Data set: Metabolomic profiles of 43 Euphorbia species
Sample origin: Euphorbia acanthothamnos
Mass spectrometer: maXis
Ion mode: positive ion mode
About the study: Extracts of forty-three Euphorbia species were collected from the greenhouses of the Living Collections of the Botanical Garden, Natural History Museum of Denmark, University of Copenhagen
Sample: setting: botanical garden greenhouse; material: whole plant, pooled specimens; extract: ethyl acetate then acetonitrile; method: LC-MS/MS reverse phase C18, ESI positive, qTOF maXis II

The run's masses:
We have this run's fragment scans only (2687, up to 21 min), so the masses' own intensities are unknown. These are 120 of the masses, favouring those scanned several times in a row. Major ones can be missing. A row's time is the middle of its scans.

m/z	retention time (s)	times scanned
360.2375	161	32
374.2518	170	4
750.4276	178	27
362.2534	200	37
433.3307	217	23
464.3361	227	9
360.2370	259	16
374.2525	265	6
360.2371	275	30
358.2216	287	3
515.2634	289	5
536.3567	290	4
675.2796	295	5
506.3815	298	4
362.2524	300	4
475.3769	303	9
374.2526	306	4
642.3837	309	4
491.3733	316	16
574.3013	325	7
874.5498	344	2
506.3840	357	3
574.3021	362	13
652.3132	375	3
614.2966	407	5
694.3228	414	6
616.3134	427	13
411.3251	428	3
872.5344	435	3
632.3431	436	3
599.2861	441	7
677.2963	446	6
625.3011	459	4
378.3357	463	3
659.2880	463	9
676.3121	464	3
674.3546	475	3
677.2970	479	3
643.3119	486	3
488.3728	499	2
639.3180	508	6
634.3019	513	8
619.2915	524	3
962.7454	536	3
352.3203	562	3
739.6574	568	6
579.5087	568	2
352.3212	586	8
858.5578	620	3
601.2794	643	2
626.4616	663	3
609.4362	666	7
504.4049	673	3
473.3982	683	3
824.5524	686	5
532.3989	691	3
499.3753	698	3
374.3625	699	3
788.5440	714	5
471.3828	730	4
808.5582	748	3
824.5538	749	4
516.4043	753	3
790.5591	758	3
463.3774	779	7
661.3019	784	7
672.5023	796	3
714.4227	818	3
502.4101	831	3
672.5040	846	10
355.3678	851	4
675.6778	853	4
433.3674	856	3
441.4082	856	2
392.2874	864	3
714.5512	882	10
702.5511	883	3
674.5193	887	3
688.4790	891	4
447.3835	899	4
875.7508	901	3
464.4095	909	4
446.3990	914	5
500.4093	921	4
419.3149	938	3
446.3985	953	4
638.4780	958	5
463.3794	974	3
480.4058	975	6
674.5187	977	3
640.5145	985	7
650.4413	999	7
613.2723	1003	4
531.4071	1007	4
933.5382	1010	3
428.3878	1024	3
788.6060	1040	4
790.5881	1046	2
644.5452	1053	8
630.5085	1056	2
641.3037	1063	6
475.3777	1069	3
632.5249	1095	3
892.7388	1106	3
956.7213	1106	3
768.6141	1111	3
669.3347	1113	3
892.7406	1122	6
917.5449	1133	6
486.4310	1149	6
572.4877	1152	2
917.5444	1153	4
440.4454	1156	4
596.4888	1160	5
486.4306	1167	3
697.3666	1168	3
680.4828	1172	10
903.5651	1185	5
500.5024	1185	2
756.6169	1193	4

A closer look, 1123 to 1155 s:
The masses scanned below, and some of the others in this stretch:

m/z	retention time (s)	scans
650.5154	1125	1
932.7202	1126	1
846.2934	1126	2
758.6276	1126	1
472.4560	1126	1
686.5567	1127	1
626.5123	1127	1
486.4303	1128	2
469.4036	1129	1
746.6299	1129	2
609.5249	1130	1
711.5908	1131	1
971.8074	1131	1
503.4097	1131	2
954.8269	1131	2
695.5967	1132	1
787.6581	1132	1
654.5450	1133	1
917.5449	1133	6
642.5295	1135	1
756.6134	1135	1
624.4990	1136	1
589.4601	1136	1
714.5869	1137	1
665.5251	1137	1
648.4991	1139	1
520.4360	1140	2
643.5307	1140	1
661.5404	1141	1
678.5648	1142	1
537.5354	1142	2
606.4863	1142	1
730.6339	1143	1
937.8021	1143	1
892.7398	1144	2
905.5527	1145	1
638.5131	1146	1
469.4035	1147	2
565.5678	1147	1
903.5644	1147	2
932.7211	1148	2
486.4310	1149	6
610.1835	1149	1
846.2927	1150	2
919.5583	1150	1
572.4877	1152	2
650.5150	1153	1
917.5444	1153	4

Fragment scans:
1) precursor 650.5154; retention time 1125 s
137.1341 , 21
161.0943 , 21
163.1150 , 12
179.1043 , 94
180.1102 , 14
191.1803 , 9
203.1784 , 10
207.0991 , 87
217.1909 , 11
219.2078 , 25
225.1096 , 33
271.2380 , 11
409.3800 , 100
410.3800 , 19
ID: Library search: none. No confident formula.

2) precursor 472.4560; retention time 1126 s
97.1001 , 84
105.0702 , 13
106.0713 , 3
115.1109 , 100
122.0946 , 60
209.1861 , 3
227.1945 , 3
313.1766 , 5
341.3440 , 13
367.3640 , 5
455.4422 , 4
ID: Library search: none. No confident formula. Fragments with one fitting formula: 115.1109 C7H15O+, 97.1001 C7H13+.

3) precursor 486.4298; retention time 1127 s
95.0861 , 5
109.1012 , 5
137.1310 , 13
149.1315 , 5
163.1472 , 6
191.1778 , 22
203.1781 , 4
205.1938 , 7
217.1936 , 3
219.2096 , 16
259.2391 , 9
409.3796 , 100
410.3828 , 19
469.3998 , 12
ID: The ion is C32H56NO2+. Class: Prenol lipids.
Peak formulas, by exact mass: 109.1012 C8H13+; 137.1310 C10H17+; 149.1315 C11H17+; 163.1472 C12H19+; 191.1778 C14H23+; 205.1938 C15H25+; 219.2096 C16H27+; 409.3796 C30H49+; 469.3998 C32H53O2+

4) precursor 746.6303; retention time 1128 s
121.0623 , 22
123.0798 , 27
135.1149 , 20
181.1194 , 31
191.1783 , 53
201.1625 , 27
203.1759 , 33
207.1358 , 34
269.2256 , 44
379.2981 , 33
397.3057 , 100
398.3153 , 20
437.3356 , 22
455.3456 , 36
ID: Likely formula C46H80O6 ([M+NH4]+, ion C46H84NO6+).

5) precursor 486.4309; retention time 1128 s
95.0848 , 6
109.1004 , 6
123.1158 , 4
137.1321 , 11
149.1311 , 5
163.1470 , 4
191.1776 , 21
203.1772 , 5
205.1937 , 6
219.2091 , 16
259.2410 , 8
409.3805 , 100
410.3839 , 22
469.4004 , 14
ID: Likely formula C32H52O2 ([M+NH4]+, ion C32H56NO2+). Class: Prenol lipids.
Ranked candidates for C32H52O2 [M+NH4]+: lupeol acetate, C=C(C)C1CCC2(C)CCC3(C)C(CCC4C5(C)CCC(OC(C)=O)C(C)(C)C5CCC43C)C12: 0.19; taraxasterol acetate, C=C1CCC2(C)CCC3(C)C(CCC4C5(C)CCC(OC(C)=O)C(C)(C)C5CCC43C)C2C1C: 0.12; Germanicol acetate, CC(=O)OC1CCC2(C)C(CCC3(C)C2CCC2C4=CC(C)(C)CCC4(C)CCC23C)C1(C)C: 0.09; other: 0.60
Peak formulas, by exact mass: 95.0848 C7H11+; 109.1004 C8H13+; 123.1158 C9H15+; 137.1321 C10H17+; 149.1311 C11H17+; 163.1470 C12H19+; 191.1776 C14H23+; 203.1772 C15H23+; 205.1937 C15H25+; 219.2091 C16H27+; 259.2410 C19H31+; 409.3805 C30H49+; 469.4004 C32H53O2+

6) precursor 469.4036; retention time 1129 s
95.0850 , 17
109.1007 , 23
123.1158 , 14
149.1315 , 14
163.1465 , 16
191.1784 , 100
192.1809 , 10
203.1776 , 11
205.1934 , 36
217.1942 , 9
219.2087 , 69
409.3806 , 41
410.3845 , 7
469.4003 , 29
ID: Appears at about the same time as scan 5, and together they fit one molecule, C32H52O2, as [M+NH4]+ there and [M+H]+ here. That would make the ion C32H53O2+.
Peak formulas, by exact mass: 95.0850 C7H11+; 109.1007 C8H13+; 123.1158 C9H15+; 149.1315 C11H17+; 163.1465 C12H19+; 191.1784 C14H23+; 203.1776 C15H23+; 205.1934 C15H25+; 217.1942 C16H25+; 219.2087 C16H27+; 409.3806 C30H49+; 469.4003 C32H53O2+ (precursor)

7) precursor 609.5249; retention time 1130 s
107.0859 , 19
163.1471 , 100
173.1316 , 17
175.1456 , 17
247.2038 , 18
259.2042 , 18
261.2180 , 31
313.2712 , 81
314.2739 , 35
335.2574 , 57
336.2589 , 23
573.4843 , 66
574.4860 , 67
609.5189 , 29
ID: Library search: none. No confident formula. Neutral losses: H2O + NH3 to 574.4860. Fragments with one fitting formula: 173.1316 C13H17+, 163.1471 C12H19+.

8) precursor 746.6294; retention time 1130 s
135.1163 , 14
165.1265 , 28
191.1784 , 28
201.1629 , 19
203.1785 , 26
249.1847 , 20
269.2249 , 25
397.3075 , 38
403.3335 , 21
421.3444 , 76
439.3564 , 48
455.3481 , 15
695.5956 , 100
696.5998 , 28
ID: Likely formula C46H80O6 ([M+NH4]+, ion C46H84NO6+).

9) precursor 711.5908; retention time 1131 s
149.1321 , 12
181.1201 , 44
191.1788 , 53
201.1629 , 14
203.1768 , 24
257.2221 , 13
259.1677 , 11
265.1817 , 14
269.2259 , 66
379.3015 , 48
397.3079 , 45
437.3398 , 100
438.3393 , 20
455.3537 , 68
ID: Elutes with scan 4, and the two masses fit one molecule, C46H80O6, as [M+NH4]+ there and [M+H-H2O]+ here. The ion is then C46H79O5+.

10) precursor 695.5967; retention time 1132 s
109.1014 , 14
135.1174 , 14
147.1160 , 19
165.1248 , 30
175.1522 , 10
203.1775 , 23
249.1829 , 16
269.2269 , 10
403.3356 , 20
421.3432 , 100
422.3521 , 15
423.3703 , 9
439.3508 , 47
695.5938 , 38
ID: The ion is C46H79O4+.
Peak formulas, by exact mass: 109.1014 C8H13+; 147.1160 C11H15+; 203.1775 C15H23+; 249.1829 C16H25O2+; 421.3432 C30H45O+; 422.3521 C30H46O+•; 695.5938 C46H79O4+ (precursor)

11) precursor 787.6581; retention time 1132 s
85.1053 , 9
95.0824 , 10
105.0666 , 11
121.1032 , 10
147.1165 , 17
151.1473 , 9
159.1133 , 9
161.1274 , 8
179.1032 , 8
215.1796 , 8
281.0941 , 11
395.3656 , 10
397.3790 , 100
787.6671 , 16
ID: Tentative composition C48H87N2O6+. Another ion of the same compound would help confirm this.
Peak formulas, by exact mass: 147.1165 C11H15+; 151.1473 C11H19+; 395.3656 C29H47+; 397.3790 C29H49+

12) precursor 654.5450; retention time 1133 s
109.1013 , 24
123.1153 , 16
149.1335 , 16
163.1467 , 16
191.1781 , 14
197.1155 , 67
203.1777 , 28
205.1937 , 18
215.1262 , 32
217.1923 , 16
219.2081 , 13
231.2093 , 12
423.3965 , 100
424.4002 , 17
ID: Likely formula C42H68O4 ([M+NH4]+, ion C42H72NO4+).
Peak formulas, by exact mass: 109.1013 C8H13+; 123.1153 C9H15+; 163.1467 C12H19+; 191.1781 C14H23+; 197.1155 C11H17O3+; 203.1777 C15H23+; 205.1937 C15H25+; 215.1262 C11H19O4+; 231.2093 C17H27+; 423.3965 C31H51+

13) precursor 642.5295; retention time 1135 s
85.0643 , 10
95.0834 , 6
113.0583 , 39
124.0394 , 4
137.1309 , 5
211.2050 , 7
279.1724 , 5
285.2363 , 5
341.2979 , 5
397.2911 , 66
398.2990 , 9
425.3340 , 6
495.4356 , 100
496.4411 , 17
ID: Tentative composition C37H72NO7+.
Peak formulas, by exact mass: 85.0643 C5H9O+; 113.0583 C6H9O2+; 137.1309 C10H17+; 211.2050 C14H27O+; 279.1724 C20H23O+; 397.2911 C23H41O5+; 495.4356 C31H59O4+

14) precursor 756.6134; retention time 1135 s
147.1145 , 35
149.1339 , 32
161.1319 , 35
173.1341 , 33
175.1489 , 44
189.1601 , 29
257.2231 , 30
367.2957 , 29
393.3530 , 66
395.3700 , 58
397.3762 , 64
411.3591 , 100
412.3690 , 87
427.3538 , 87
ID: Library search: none. No confident formula.

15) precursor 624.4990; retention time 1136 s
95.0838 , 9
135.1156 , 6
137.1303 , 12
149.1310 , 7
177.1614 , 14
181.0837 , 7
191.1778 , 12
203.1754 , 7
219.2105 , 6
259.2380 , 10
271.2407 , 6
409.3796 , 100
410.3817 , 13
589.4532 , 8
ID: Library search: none. No confident formula. Fragments with one fitting formula: 149.1310 C11H17+, 135.1156 C10H15+.

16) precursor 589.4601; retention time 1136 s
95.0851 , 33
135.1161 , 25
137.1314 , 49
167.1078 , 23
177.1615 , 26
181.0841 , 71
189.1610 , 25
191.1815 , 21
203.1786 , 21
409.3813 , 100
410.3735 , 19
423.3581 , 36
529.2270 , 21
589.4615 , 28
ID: Tentative composition C40H61O3+.
Peak formulas, by exact mass: 95.0851 C7H11+; 135.1161 C10H15+; 137.1314 C10H17+; 181.0841 C10H13O3+; 203.1786 C15H23+; 409.3813 C30H49+; 423.3581 C30H47O+; 589.4615 C40H61O3+ (precursor)

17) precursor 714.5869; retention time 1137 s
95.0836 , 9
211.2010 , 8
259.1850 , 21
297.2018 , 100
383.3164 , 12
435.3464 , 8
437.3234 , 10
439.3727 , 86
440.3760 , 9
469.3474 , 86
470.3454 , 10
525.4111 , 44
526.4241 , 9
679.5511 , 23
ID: Likely formula C41H76O8 ([M+NH4]+, ion C41H80NO8+). Some main peaks are unassigned, so the spectrum may be mixed.

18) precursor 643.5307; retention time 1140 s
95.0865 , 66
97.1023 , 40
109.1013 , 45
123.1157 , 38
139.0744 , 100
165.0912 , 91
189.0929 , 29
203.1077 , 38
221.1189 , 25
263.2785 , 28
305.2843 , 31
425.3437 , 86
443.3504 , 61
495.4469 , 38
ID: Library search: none. No confident formula. Fragments with one fitting formula: 123.1157 C9H15+.

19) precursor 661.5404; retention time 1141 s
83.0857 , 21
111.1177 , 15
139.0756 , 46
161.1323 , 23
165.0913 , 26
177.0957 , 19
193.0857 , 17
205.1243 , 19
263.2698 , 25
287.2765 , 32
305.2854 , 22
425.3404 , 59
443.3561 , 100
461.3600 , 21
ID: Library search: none. No confident formula.

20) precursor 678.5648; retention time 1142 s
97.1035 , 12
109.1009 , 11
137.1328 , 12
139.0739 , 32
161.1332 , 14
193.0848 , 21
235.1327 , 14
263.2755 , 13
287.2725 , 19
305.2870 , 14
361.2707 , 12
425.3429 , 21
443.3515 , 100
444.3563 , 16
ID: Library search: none. No confident formula. Fragments with one fitting formula: 109.1009 C8H13+.

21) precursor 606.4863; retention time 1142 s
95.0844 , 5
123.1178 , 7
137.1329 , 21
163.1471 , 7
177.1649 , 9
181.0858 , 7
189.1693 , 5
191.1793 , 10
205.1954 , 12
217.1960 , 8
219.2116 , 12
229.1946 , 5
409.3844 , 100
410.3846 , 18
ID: Tentative composition C38H65NNaO3+. Another ion of the same compound would help confirm this.

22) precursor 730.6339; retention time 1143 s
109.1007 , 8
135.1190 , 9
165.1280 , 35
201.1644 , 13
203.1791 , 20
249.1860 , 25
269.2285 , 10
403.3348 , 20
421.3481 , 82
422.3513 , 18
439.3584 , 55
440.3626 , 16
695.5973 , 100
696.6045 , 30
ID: Likely formula C46H80O5 ([M+NH4]+, ion C46H84NO5+).

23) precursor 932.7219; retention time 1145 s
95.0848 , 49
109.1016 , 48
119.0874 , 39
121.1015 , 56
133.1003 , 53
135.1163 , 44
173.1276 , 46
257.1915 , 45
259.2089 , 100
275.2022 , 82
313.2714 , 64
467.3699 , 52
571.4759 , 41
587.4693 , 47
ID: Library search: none. No confident formula. Fragments with one fitting formula: 173.1276 C8H17N2O2+, 135.1163 C10H15+, 133.1003 C10H13+, 95.0848 C7H11+.

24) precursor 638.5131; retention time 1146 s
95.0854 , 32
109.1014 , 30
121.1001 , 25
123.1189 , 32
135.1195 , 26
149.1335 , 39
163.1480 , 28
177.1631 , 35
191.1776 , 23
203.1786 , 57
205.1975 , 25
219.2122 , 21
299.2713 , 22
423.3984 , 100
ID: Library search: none. No confident formula. Fragments with one fitting formula: 95.0854 C7H11+.

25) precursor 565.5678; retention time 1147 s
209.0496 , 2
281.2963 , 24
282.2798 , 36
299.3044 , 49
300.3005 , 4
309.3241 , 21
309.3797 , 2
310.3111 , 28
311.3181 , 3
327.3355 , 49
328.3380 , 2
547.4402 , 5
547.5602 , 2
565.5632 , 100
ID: Tentative composition C36H73N2O2+. The call may need more than this one scan.
Ranked candidates for C36H72N2O2 [M+H]+: N-[2-(hexadecanoylamino)ethyl]octadecanamide, CCCCCCCCCCCCCCCCCC(=O)NCCNC(=O)CCCCCCCCCCCCCCC: 0.10; CCCCCCCCCCCCCCCC(=O)NCCN(CC)C(=O)CCCCCCCCCCCCCCC (in silico): 0.04; other: 0.86
Peak formulas, by exact mass: 299.3044 C18H39N2O+; 309.3241 C20H41N2+; 327.3355 C20H43N2O+; 565.5632 C36H73N2O2+ (precursor)

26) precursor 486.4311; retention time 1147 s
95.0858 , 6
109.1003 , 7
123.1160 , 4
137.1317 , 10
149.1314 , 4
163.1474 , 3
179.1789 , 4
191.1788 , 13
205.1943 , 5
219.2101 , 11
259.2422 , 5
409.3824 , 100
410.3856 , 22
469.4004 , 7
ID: Likely formula C32H52O2 ([M+NH4]+, ion C32H56NO2+).

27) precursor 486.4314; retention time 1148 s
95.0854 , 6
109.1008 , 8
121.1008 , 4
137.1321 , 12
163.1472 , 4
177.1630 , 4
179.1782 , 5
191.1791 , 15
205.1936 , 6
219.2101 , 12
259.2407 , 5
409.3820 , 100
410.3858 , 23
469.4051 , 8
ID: Likely formula C32H52O2 ([M+NH4]+, ion C32H56NO2+). Class: Prenol lipids.
Ranked candidates for C32H52O2 [M+NH4]+: lupeol acetate, C=C(C)C1CCC2(C)CCC3(C)C(CCC4C5(C)CCC(OC(C)=O)C(C)(C)C5CCC43C)C12: 0.19; taraxasterol acetate, C=C1CCC2(C)CCC3(C)C(CCC4C5(C)CCC(OC(C)=O)C(C)(C)C5CCC43C)C2C1C: 0.12; Germanicol acetate, CC(=O)OC1CCC2(C)C(CCC3(C)C2CCC2C4=CC(C)(C)CCC4(C)CCC23C)C1(C)C: 0.09; other: 0.60
Peak formulas, by exact mass: 95.0854 C7H11+; 109.1008 C8H13+; 137.1321 C10H17+; 177.1630 C13H21+; 179.1782 C13H23+; 191.1791 C14H23+; 205.1936 C15H25+; 219.2101 C16H27+; 259.2407 C19H31+; 409.3820 C30H49+

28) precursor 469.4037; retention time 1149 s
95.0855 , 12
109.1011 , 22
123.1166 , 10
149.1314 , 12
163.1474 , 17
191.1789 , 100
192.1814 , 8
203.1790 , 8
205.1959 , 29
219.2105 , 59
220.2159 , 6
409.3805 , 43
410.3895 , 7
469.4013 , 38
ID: Appears at about the same time as scan 26, and together they fit one molecule, C32H52O2, as [M+NH4]+ there and [M+H]+ here. So this ion is probably C32H53O2+.
Ranked candidates for C32H52O2 [M+H]+: beta-amyrin acetate, CC(=O)OC1CCC2(C)C(CCC3(C)C2CC=C2C4CC(C)(C)CCC4(C)CCC23C)C1(C)C: 0.09; CC(=O)OC1CCC2(C)C(CCC3(C)C2CC=C2C4C(C)C(C)CCC4(C)CCC23C)C1(C)C: 0.08; other: 0.83
Peak formulas, by exact mass: 95.0855 C7H11+; 109.1011 C8H13+; 123.1166 C9H15+; 149.1314 C11H17+; 163.1474 C12H19+; 191.1789 C14H23+; 203.1790 C15H23+; 409.3805 C30H49+; 469.4013 C32H53O2+ (precursor)

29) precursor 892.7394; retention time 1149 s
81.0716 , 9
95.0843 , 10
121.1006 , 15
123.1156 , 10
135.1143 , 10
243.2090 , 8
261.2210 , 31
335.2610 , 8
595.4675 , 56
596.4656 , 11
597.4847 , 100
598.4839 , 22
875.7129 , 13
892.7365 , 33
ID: Level 3: TG 54:8 | C57H94O6 | [M+NH4]+.
Peak formulas, by exact mass: 95.0843 C7H11+; 123.1156 C9H15+; 243.2090 C18H27+; 595.4675 C39H63O4+; 596.4656 C38H62NO4+; 597.4847 C39H65O4+; 892.7365 C57H98NO6+ (precursor)

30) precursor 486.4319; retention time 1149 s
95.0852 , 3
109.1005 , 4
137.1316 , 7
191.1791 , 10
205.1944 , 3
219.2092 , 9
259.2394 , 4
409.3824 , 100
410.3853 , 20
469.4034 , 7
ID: Likely formula C32H52O2 ([M+NH4]+, ion C32H56NO2+).

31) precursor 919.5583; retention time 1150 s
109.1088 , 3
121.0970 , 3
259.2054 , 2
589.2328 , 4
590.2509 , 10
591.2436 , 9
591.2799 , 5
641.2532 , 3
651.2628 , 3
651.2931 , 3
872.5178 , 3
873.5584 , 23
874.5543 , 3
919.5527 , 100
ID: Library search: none. No confident formula.

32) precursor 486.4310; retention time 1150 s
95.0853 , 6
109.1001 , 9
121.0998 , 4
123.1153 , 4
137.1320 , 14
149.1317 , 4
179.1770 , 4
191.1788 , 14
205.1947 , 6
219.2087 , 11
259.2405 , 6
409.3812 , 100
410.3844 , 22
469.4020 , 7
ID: Likely formula C32H52O2 ([M+NH4]+, ion C32H56NO2+). Class: Prenol lipids.
Ranked candidates for C32H52O2 [M+NH4]+: lupeol acetate, C=C(C)C1CCC2(C)CCC3(C)C(CCC4C5(C)CCC(OC(C)=O)C(C)(C)C5CCC43C)C12: 0.19; taraxasterol acetate, C=C1CCC2(C)CCC3(C)C(CCC4C5(C)CCC(OC(C)=O)C(C)(C)C5CCC43C)C2C1C: 0.12; Germanicol acetate, CC(=O)OC1CCC2(C)C(CCC3(C)C2CCC2C4=CC(C)(C)CCC4(C)CCC23C)C1(C)C: 0.09; other: 0.60
Peak formulas, by exact mass: 95.0853 C7H11+; 109.1001 C8H13+; 137.1320 C10H17+; 149.1317 C11H17+; 191.1788 C14H23+; 205.1947 C15H25+; 219.2087 C16H27+; 259.2405 C19H31+; 409.3812 C30H49+; 469.4020 C32H53O2+

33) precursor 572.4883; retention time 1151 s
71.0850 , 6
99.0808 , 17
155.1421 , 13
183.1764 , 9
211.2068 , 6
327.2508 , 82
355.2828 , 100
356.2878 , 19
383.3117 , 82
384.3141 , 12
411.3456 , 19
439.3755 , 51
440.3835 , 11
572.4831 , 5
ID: Lipid: TG 30:0 (C33H62O6, [M+NH4]+).
Peak formulas, by exact mass: 71.0850 C5H11+; 155.1421 C10H19O+; 327.2508 C19H35O4+; 355.2828 C21H39O4+; 383.3117 C23H43O4+; 411.3456 C25H47O4+; 439.3755 C27H51O4+; 572.4831 C33H66NO6+ (precursor)

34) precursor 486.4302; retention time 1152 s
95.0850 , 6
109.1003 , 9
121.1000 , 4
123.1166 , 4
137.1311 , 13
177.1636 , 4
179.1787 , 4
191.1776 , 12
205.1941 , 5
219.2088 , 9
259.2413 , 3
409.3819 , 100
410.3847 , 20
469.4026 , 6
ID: Likely formula C32H52O2 ([M+NH4]+, ion C32H56NO2+). Class: Prenol lipids.
Ranked candidates for C32H52O2 [M+NH4]+: lupeol acetate, C=C(C)C1CCC2(C)CCC3(C)C(CCC4C5(C)CCC(OC(C)=O)C(C)(C)C5CCC43C)C12: 0.19; taraxasterol acetate, C=C1CCC2(C)CCC3(C)C(CCC4C5(C)CCC(OC(C)=O)C(C)(C)C5CCC43C)C2C1C: 0.12; Germanicol acetate, CC(=O)OC1CCC2(C)C(CCC3(C)C2CCC2C4=CC(C)(C)CCC4(C)CCC23C)C1(C)C: 0.09; other: 0.60
Peak formulas, by exact mass: 95.0850 C7H11+; 109.1003 C8H13+; 123.1166 C9H15+; 137.1311 C10H17+; 179.1787 C13H23+; 191.1776 C14H23+; 205.1941 C15H25+; 219.2088 C16H27+; 409.3819 C30H49+; 469.4026 C32H53O2+

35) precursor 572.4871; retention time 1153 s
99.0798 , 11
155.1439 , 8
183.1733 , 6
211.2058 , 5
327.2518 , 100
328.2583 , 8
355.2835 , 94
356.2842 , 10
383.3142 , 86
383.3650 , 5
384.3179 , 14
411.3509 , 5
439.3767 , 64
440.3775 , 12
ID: Lipid: TG 30:0 (C33H62O6, [M+NH4]+). Sum composition; the individual chains are not resolved.
Peak formulas, by exact mass: 99.0798 C6H11O+; 183.1733 C12H23O+; 327.2518 C19H35O4+; 355.2835 C21H39O4+; 383.3142 C23H43O4+; 439.3767 C27H51O4+

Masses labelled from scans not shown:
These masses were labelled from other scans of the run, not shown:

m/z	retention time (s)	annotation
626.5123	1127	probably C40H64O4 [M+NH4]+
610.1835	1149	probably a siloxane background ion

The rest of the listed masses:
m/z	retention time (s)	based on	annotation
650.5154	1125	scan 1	unlabelled
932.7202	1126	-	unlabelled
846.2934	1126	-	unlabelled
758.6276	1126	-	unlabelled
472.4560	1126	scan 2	unlabelled
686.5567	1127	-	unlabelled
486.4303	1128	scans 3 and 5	probably C32H52O2 [M+NH4]+
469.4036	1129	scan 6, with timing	probably [M+H]+ of the molecule that gives 486.4303 (C32H52O2)
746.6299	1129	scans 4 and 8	probably C46H80O6 [M+NH4]+
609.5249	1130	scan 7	unlabelled
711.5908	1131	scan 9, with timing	probably [M+H-H2O]+ of the molecule that gives 746.6299 (C46H80O6)
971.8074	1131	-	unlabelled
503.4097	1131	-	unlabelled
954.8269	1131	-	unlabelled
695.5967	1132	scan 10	C46H79O4+
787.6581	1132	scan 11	tentatively C48H87N2O6+
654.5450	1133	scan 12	probably C42H68O4 [M+NH4]+
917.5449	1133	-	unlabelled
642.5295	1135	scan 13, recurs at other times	tentatively C37H72NO7+ (perhaps background, or a peak's tail)
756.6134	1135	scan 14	unlabelled
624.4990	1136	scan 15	unlabelled
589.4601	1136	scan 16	tentatively C40H61O3+
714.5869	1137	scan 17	probably C41H76O8 [M+NH4]+ (the spectrum may be mixed)
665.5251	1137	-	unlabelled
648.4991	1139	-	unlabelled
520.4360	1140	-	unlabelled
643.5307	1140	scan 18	unlabelled
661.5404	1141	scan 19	unlabelled
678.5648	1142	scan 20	unlabelled
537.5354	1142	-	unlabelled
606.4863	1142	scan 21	tentatively C38H65NNaO3+
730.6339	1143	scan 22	probably C46H80O5 [M+NH4]+
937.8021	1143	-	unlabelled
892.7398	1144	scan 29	TG 54:8, C57H94O6 [M+NH4]+
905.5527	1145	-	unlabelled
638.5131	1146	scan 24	unlabelled
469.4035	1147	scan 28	probably C32H52O2 [M+H]+
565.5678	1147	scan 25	tentatively C36H73N2O2+
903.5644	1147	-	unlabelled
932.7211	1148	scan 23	unlabelled
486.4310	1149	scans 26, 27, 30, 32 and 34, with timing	probably [M+NH4]+ of the molecule that gives 469.4035 (C32H52O2)
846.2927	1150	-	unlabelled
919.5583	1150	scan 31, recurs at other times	unlabelled (perhaps background, or a peak's tail)
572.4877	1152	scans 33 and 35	TG 30:0, C33H62O6 [M+NH4]+
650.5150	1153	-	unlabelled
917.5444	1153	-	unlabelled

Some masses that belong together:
- At 1128 s, 2 masses probably come from one molecule, C32H52O2: 486.4303 [M+NH4]+ and 469.4036 [M+H]+.
- At 1129 s, 2 masses probably come from one molecule, C46H80O6: 746.6299 [M+NH4]+ and 711.5908 [M+H-H2O]+.
- At 1147 s, 2 masses probably come from one molecule, C32H52O2: 469.4035 [M+H]+ and 486.4310 [M+NH4]+.